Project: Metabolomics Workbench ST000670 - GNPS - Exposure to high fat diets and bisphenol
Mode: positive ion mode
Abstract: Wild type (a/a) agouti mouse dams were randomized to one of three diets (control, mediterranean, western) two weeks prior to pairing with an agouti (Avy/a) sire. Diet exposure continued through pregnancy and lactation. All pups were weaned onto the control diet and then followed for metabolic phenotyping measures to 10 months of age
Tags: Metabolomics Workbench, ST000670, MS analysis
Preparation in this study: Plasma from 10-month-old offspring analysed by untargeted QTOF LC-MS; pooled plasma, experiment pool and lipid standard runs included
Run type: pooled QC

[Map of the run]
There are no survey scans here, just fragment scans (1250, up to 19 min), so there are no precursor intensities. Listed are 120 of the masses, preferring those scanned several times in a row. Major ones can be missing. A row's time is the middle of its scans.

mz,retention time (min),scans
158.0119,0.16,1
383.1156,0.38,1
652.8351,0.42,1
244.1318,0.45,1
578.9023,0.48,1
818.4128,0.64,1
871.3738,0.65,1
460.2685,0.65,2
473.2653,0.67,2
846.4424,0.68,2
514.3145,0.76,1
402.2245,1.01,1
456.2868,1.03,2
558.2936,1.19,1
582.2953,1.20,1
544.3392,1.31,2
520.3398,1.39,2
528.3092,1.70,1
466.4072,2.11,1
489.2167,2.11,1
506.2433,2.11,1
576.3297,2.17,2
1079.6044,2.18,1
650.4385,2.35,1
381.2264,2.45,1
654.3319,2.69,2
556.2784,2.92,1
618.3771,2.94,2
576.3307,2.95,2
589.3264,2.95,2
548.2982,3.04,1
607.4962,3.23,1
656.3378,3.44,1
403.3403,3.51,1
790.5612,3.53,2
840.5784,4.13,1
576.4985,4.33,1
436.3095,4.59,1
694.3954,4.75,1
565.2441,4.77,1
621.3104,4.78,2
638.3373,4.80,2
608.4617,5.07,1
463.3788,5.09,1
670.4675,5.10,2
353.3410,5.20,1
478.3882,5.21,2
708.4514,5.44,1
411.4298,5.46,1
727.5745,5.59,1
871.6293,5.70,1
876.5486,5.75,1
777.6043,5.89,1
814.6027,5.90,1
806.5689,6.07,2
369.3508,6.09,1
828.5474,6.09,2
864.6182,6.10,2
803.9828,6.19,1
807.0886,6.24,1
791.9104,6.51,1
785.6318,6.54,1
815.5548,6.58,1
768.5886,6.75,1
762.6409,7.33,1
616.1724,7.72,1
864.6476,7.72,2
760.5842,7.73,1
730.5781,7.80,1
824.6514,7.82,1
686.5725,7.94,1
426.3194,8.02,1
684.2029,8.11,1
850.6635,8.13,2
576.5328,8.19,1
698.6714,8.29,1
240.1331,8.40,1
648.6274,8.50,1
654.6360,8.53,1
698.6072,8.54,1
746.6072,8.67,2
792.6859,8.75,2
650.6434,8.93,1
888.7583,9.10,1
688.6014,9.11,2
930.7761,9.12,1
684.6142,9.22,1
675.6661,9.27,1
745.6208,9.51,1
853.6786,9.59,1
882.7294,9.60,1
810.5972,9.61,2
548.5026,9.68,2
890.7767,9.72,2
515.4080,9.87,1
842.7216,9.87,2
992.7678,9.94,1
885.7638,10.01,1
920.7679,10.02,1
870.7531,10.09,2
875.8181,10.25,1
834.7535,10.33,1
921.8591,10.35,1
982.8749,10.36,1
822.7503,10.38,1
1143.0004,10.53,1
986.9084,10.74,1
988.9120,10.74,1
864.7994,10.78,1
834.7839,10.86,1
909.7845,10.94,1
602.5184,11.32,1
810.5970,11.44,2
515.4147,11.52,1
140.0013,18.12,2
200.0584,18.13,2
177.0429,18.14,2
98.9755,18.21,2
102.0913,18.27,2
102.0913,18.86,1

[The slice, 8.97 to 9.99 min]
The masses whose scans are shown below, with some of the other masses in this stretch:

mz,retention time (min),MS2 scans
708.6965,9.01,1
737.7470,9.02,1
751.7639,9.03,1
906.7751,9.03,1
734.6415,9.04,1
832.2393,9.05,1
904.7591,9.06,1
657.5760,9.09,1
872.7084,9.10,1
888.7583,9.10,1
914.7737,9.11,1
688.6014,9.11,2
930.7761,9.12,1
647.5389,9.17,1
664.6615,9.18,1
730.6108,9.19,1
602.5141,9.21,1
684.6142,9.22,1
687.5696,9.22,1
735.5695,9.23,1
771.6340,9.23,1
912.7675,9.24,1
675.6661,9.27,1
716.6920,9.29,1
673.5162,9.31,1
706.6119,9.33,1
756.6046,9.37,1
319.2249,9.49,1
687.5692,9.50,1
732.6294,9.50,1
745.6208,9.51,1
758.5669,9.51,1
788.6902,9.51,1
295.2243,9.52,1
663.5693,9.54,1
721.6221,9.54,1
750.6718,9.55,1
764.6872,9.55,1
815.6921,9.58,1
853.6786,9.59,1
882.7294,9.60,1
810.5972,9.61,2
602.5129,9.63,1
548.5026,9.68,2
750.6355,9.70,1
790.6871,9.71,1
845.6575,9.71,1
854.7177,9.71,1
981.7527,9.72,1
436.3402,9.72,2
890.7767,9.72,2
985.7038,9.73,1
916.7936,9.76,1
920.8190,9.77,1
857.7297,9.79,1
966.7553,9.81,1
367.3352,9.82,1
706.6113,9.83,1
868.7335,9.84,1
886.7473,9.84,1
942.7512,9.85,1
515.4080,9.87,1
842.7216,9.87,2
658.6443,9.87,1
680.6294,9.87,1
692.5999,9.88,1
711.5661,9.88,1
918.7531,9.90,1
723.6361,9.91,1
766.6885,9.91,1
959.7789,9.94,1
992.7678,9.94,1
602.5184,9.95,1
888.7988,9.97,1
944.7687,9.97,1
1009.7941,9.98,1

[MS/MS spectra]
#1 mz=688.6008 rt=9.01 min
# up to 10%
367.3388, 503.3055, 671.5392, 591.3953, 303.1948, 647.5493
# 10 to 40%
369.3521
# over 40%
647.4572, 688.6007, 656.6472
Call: Ion formula probably C42H83KNO3+. This ion alone may not settle the call. Much of the strong signal is not assigned to this ion.

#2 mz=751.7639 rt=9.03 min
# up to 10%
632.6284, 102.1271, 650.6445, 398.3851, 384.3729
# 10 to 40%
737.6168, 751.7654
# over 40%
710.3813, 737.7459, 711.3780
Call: Small ions: 102.1271 C6H16N+.

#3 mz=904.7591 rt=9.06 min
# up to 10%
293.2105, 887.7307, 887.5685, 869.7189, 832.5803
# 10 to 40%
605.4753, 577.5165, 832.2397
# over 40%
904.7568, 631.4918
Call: Level 3: C55H98O8 | [M+NH4]+ | TG 52:4;O2 or isomer.
Assigned peaks:
904.7568 C55H102NO8+ (precursor)
887.7307 C55H99O8+
631.4918 C39H67O6+
605.4753 C37H65O6+
577.5165 C37H69O4+
293.2105 C18H29O3+

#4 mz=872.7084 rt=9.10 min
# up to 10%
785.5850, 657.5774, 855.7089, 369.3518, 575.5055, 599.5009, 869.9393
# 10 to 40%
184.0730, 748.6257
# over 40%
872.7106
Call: [M+H]+ of PC 42:1, C50H98NO8P (rule-based lipid annotation).
Assigned peaks:
872.7106 C50H99NO8P+ (precursor)
575.5055 C37H67O4+
369.3518 C27H45+
184.0730 C5H15NO4P+

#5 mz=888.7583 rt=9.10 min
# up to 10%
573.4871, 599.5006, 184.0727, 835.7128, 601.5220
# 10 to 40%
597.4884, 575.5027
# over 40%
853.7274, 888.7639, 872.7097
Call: Ion C55H102NO7+, likely [M+NH4]+ of C55H98O7; structure open. Confidence 0.96. Likely class: Glycerolipids.
Assigned peaks:
888.7639 C55H102NO7+ (precursor)
853.7274 C55H97O6+
835.7128 C55H95O5+
599.5006 C39H67O4+
575.5027 C37H67O4+
573.4871 C37H65O4+

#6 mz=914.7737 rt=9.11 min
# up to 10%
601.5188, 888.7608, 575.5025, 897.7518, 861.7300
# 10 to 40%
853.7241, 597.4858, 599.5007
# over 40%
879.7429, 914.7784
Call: Ion C57H104NO7+, likely [M+NH4]+ of C57H100O7; structure open. Confidence 0.96.
Assigned peaks:
914.7784 C57H104NO7+ (precursor)
888.7608 C55H102NO7+
879.7429 C57H99O6+
853.7241 C55H97O6+
601.5188 C39H69O4+
599.5007 C39H67O4+
597.4858 C39H65O4+

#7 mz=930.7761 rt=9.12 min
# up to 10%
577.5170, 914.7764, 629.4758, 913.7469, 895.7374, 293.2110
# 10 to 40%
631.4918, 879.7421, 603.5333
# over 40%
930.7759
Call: Ion formula probably C57H104NO8+.
Assigned peaks:
930.7759 C57H104NO8+ (precursor)
913.7469 C57H101O8+
895.7374 C57H99O7+
631.4918 C39H67O6+
629.4758 C39H65O6+
603.5333 C39H71O4+
577.5170 C37H69O4+
293.2110 C18H29O3+

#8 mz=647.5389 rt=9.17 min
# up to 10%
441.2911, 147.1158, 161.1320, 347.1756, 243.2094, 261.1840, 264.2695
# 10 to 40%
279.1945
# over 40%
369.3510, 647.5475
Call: [M+H]+ of C44H70O3; a weak lead is CCCCCCCCCCOc1ccc(C(=O)OC2CCC3(C)C(=CCC4C3CCC3(C)C(C(C)CCCC(C)C)CCC43)C2)cc1 or something close to it. Confidence 0.51.
Ranked candidates for C44H70O3 [M+H]+:
CCCCCCCCCCOc1ccc(C(=O)OC2CCC3(C)C(=CCC4C3CCC3(C)C(C(C)CCCC(C)C)CCC43)C2)cc1: 26%
CC(C)CCCC(C)C1CCC2C3CC=C4CC(OC(=O)CCCCCCCCCCOc5ccccc5)CCC4(C)C3CCC12C (in silico): 4%
CC(C)CCCC(C)C1CCC2C3CC=C4CC(OC(=O)CCc5cc(C(C)(C)C)c(O)c(C(C)(C)C)c5)CCC4(C)C3CCC12C (in silico): 3%
not listed: 67%
Assigned peaks:
369.3510 C27H45+
279.1945 C17H27O3+
161.1320 C12H17+
147.1158 C11H15+

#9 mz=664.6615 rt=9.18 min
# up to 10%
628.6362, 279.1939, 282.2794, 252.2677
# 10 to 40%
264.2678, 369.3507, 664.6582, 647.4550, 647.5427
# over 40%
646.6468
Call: Cer 18:1;O2/25:0, C43H85NO3, [M+H]+; ceramide by its class-specific fragments.
Assigned peaks:
664.6582 C43H86NO3+ (precursor)
646.6468 C43H84NO2+
628.6362 C43H82NO+
282.2794 C18H36NO+
264.2678 C18H34N+

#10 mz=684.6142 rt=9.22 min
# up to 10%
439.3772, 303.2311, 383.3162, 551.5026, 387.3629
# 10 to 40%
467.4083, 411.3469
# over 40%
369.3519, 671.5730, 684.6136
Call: Ion C41H82NO6+, likely [M+NH4]+ of C41H78O6; structure open. Confidence 0.98.
Assigned peaks:
684.6136 C41H82NO6+ (precursor)
551.5026 C35H67O4+
467.4083 C29H55O4+
439.3772 C27H51O4+
411.3469 C25H47O4+
383.3162 C23H43O4+
369.3519 C27H45+
303.2311 C20H31O2+

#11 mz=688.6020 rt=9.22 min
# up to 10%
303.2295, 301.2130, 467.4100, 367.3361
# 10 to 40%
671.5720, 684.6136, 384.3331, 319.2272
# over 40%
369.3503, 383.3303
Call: Fragments are those of a cholesteryl ester. Mass fits CE 20:5, C47H74O2, as [M+NH4]+.
Assigned peaks:
383.3303 C27H43O+
369.3503 C27H45+
367.3361 C27H43+

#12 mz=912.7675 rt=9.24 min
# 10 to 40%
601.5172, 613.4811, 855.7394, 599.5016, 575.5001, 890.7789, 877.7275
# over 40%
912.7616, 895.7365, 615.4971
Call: Ion formula C57H102NO7+; adduct and structure open. Confidence 1.00.
Assigned peaks:
912.7616 C57H102NO7+ (precursor)
895.7365 C57H99O7+
877.7275 C57H97O6+
855.7394 C55H99O6+
615.4971 C39H67O5+
613.4811 C39H65O5+
601.5172 C39H69O4+
599.5016 C39H67O4+
575.5001 C37H67O4+

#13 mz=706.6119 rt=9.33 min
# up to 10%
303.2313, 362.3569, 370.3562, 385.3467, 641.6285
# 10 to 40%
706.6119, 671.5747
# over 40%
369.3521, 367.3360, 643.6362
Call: Lipid CE 20:4;O (C47H76O3, [M+NH4]+); chains and positions are not fixed. Confidence 0.93.
Assigned peaks:
706.6119 C47H80NO3+ (precursor)
671.5747 C47H75O2+
369.3521 C27H45+
367.3360 C27H43+
303.2313 C20H31O2+

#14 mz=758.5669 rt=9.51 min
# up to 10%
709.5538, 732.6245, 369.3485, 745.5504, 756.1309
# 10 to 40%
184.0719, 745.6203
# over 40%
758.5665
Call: Fragments are those of a phosphatidylcholine. Mass fits PC 34:2, C42H80NO8P, as [M+H]+.
Assigned peaks:
758.5665 C42H81NO8P+ (precursor)

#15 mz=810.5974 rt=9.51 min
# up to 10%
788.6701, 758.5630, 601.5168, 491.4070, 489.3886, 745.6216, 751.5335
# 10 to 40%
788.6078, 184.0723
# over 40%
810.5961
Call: phosphatidylcholine; PC 38:4; C46H84NO8P; [M+H]+.
Assigned peaks:
810.5961 C46H85NO8P+ (precursor)
758.5630 C46H79O6P+•
601.5168 C39H69O4+
491.4070 C31H55O4+
184.0723 C5H15NO4P+

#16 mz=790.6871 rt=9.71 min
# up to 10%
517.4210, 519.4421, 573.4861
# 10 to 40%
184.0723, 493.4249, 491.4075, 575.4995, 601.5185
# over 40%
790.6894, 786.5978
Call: Ion formula C49H92NO6+; adduct and structure open.

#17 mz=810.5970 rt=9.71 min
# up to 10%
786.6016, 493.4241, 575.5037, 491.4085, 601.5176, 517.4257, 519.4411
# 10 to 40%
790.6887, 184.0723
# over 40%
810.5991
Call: Ion formula probably C46H85NO8P+. Confidence 0.62.
Assigned peaks:
810.5991 C46H85NO8P+ (precursor)
601.5176 C39H69O4+
575.5037 C37H67O4+
519.4411 C33H59O4+
517.4257 C33H57O4+
493.4241 C31H57O4+
491.4085 C31H55O4+
184.0723 C5H15NO4P+

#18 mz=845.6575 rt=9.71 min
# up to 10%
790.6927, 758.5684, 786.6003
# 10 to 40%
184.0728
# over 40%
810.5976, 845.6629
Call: Ion formula probably C53H90NaO6+. This ion alone may not settle the call.

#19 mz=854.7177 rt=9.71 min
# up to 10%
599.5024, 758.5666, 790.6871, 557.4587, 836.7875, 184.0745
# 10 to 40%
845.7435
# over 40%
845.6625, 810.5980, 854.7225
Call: Ion formula probably C54H96NO6+. A better scan would help confirm this. Much of the strong signal is not assigned to this ion.

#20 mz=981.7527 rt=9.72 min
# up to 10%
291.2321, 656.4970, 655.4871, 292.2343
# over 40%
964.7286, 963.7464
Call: Neutral losses: NH3 to 964.7286, H2O to 963.7464.

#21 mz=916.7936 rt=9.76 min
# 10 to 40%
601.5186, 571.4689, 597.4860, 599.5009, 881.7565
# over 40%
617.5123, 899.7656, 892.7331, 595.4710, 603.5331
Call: Ion C57H106NO7+, likely [M+NH4]+ of C57H102O7; structure open. Confidence 0.93. Likely class: Glycerolipids.
Assigned peaks:
899.7656 C57H103O7+
881.7565 C57H101O6+
617.5123 C39H69O5+
603.5331 C39H71O4+
601.5186 C39H69O4+
599.5009 C39H67O4+
571.4689 C37H63O4+

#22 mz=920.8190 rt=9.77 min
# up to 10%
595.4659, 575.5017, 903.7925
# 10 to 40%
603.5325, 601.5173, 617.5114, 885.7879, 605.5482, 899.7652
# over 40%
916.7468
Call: Ion formula probably C57H108NO7+. The selected precursor is its M+2 isotope peak.

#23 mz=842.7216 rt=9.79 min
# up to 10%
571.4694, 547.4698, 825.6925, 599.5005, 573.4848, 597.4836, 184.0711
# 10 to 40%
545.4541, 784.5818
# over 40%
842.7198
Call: [M+NH4]+ of TG 50:5, C53H92O6 (rule-based lipid annotation).
Assigned peaks:
842.7198 C53H96NO6+ (precursor)
825.6925 C53H93O6+
599.5005 C39H67O4+
573.4848 C37H65O4+
571.4694 C37H63O4+
547.4698 C35H63O4+
545.4541 C35H61O4+

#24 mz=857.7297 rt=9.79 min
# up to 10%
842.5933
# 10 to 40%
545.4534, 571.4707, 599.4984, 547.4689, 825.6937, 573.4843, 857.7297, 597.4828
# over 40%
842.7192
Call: Ion formula probably C53H97N2O6+. This ion alone may not settle the call. Confidence 0.77.
Assigned peaks:
857.7297 C53H97N2O6+ (precursor)
599.4984 C34H67N2O6+
597.4828 C34H65N2O6+
573.4843 C32H65N2O6+
571.4707 C37H63O4+

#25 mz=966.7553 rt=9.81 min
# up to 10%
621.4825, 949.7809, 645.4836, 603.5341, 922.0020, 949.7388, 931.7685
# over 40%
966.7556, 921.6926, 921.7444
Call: Ion formula probably C63H100NO6+.

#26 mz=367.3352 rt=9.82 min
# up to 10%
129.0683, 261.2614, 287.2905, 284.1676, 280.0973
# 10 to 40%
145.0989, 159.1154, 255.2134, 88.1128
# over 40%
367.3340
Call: Ion formula probably C27H43+.

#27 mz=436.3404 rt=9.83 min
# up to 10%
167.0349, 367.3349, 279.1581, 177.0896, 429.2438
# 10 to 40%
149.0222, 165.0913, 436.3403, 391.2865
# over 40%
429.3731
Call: Ion formula C26H46NO4+; adduct and structure open. A better scan would help confirm this. Much of the strong signal is not assigned to this ion.

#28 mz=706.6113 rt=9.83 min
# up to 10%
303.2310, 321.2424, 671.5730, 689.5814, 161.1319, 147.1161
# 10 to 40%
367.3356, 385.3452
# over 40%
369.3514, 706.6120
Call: Lipid CE 20:4;O (C47H76O3, [M+NH4]+); chains and positions are not fixed. Confidence 0.96.
Assigned peaks:
706.6120 C47H80NO3+ (precursor)
385.3452 C27H45O+
369.3514 C27H45+
367.3356 C27H43+
303.2310 C20H31O2+

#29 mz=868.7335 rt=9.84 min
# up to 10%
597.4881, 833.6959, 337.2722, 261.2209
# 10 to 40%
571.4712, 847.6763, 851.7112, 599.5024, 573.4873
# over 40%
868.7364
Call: Lipid: TG 52:6 (C55H94O6, [M+NH4]+).
Assigned peaks:
868.7364 C55H98NO6+ (precursor)
851.7112 C55H95O6+
599.5024 C39H67O4+
597.4881 C39H65O4+
573.4873 C37H65O4+
571.4712 C37H63O4+

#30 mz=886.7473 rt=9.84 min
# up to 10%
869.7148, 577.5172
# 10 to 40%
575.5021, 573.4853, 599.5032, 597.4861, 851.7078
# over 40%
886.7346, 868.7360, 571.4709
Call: Ion formula C55H100NO7+; adduct and structure open. Confidence 0.99.
Assigned peaks:
868.7360 C55H98NO6+
851.7078 C55H95O6+
599.5032 C39H67O4+
597.4861 C39H65O4+
577.5172 C37H69O4+
575.5021 C37H67O4+
573.4853 C37H65O4+
571.4709 C37H63O4+

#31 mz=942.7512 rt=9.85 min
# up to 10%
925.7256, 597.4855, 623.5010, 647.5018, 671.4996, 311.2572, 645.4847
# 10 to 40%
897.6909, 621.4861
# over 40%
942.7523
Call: [M+NH4]+ of TG 58:11, C61H96O6 (rule-based lipid annotation). Only the total of carbons and double bonds is known.
Assigned peaks:
942.7523 C61H100NO6+ (precursor)
925.7256 C61H97O6+
671.4996 C45H67O4+
647.5018 C43H67O4+
645.4847 C43H65O4+
623.5010 C41H67O4+
621.4861 C41H65O4+
597.4855 C39H65O4+
311.2572 C19H35O3+

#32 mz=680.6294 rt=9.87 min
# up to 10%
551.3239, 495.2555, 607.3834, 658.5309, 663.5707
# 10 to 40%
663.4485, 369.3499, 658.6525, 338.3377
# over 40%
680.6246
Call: Lipid: CE 19:2 (C46H78O2, [M+NH4]+).
Assigned peaks:
369.3499 C27H45+

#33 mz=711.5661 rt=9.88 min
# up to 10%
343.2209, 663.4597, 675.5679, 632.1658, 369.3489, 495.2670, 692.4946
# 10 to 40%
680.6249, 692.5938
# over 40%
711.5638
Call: Elutes with scan 28, and together they fit one molecule, C47H76O3, as [M+NH4]+ there and [M+Na]+ here. So this ion is probably C47H76NaO3+.

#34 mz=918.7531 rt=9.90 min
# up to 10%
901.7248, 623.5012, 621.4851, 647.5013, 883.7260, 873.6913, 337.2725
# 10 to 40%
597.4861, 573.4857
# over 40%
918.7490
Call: [M+NH4]+ of TG 56:9, C59H96O6 (rule-based lipid annotation).
Assigned peaks:
918.7490 C59H100NO6+ (precursor)
901.7248 C59H97O6+
647.5013 C43H67O4+
623.5012 C41H67O4+
621.4851 C41H65O4+
597.4861 C39H65O4+
573.4857 C37H65O4+
337.2725 C21H37O3+

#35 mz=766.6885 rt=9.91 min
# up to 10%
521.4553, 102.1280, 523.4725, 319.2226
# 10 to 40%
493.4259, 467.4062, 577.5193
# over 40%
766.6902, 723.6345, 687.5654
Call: Ion formula probably C47H92NO6+. Confidence 0.80. Likely class: Glycerolipids.
Assigned peaks:
766.6902 C47H92NO6+ (precursor)
577.5193 C37H69O4+
523.4725 C33H63O4+
521.4553 C33H61O4+
493.4259 C31H57O4+

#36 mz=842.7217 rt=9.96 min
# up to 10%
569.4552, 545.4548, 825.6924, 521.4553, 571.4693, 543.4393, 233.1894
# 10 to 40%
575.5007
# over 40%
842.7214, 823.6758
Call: [M+NH4]+ of TG 50:5, C53H92O6 (rule-based lipid annotation).
Assigned peaks:
842.7214 C53H96NO6+ (precursor)
825.6924 C53H93O6+
575.5007 C37H67O4+
569.4552 C37H61O4+
545.4548 C35H61O4+
521.4553 C33H61O4+

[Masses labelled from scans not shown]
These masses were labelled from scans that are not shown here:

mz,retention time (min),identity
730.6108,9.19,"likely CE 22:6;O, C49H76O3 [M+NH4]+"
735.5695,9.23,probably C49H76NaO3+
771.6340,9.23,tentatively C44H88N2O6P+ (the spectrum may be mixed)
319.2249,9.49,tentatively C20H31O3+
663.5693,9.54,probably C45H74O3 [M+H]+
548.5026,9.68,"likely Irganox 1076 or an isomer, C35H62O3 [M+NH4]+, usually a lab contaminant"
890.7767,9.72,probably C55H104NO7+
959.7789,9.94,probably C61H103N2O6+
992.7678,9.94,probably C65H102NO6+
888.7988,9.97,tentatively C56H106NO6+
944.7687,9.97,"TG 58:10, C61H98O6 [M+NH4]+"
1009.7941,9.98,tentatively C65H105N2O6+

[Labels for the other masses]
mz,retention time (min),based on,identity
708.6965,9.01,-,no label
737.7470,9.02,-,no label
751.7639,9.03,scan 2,no label
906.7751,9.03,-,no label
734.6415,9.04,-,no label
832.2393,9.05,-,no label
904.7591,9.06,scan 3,"tentatively TG 52:4;O2 or an isomer, C55H98O8 [M+NH4]+"
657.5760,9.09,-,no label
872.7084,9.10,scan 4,"PC 42:1, C50H98NO8P [M+H]+"
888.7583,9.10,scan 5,probably C55H98O7 [M+NH4]+
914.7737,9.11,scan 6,probably C57H100O7 [M+NH4]+
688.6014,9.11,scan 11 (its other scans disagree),"CE 20:5, C47H74O2 [M+NH4]+"
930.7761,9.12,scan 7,tentatively C57H104NO8+
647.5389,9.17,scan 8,"tentatively CCCCCCCCCCOc1ccc(C(=O)OC2CCC3(C)C(=CCC4C3CCC3(C)C(C(C)CCCC(C)C)CCC43)C2)cc1 or an isomer, C44H70O3 [M+H]+"
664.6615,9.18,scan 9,"Cer 18:1;O2/25:0, C43H85NO3 [M+H]+"
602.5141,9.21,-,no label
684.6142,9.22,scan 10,probably C41H78O6 [M+NH4]+
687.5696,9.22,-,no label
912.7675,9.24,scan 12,C57H102NO7+
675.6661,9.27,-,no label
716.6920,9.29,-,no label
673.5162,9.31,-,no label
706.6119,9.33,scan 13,"CE 20:4;O, C47H76O3 [M+NH4]+"
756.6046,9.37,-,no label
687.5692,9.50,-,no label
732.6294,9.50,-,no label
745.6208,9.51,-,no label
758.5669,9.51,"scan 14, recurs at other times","PC 34:2, C42H80NO8P [M+H]+ (perhaps background, or a peak's tail)"
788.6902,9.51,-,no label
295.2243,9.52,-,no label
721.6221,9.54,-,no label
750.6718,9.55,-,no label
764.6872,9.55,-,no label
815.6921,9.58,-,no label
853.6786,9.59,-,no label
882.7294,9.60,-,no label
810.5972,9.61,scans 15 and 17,"PC 38:4, C46H84NO8P [M+H]+"
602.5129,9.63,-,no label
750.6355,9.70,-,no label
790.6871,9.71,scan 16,probably C49H92NO6+
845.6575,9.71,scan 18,tentatively C53H90NaO6+
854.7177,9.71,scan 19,tentatively C54H96NO6+ (the spectrum may be mixed)
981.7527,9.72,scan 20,no label
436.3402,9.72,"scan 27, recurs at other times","probably C26H46NO4+ (the spectrum may be mixed) (perhaps background, or a peak's tail)"
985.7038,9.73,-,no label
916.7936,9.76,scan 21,probably C57H102O7 [M+NH4]+
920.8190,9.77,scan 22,perhaps an isotope peak of C57H108NO7+
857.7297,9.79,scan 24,tentatively C53H97N2O6+
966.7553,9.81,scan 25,tentatively C63H100NO6+
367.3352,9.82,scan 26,tentatively C27H43+
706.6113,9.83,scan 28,"CE 20:4;O, C47H76O3 [M+NH4]+"
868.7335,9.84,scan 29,"TG 52:6, C55H94O6 [M+NH4]+"
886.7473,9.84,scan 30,C55H100NO7+
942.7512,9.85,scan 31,"TG 58:11, C61H96O6 [M+NH4]+"
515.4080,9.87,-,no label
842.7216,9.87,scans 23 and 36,"TG 50:5, C53H92O6 [M+NH4]+"
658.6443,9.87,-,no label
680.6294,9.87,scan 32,"CE 19:2, C46H78O2 [M+NH4]+"
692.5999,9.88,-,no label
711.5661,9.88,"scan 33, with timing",probably [M+Na]+ of the molecule that gives 706.6113 (CE 20:4;O)
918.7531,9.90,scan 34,"TG 56:9, C59H96O6 [M+NH4]+"
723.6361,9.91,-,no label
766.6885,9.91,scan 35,tentatively C47H92NO6+
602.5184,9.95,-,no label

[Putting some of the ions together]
- At 9.83 min, 2 masses probably come from one molecule, CE 20:4;O (C47H76O3): 706.6113 [M+NH4]+ and 711.5661 [M+Na]+.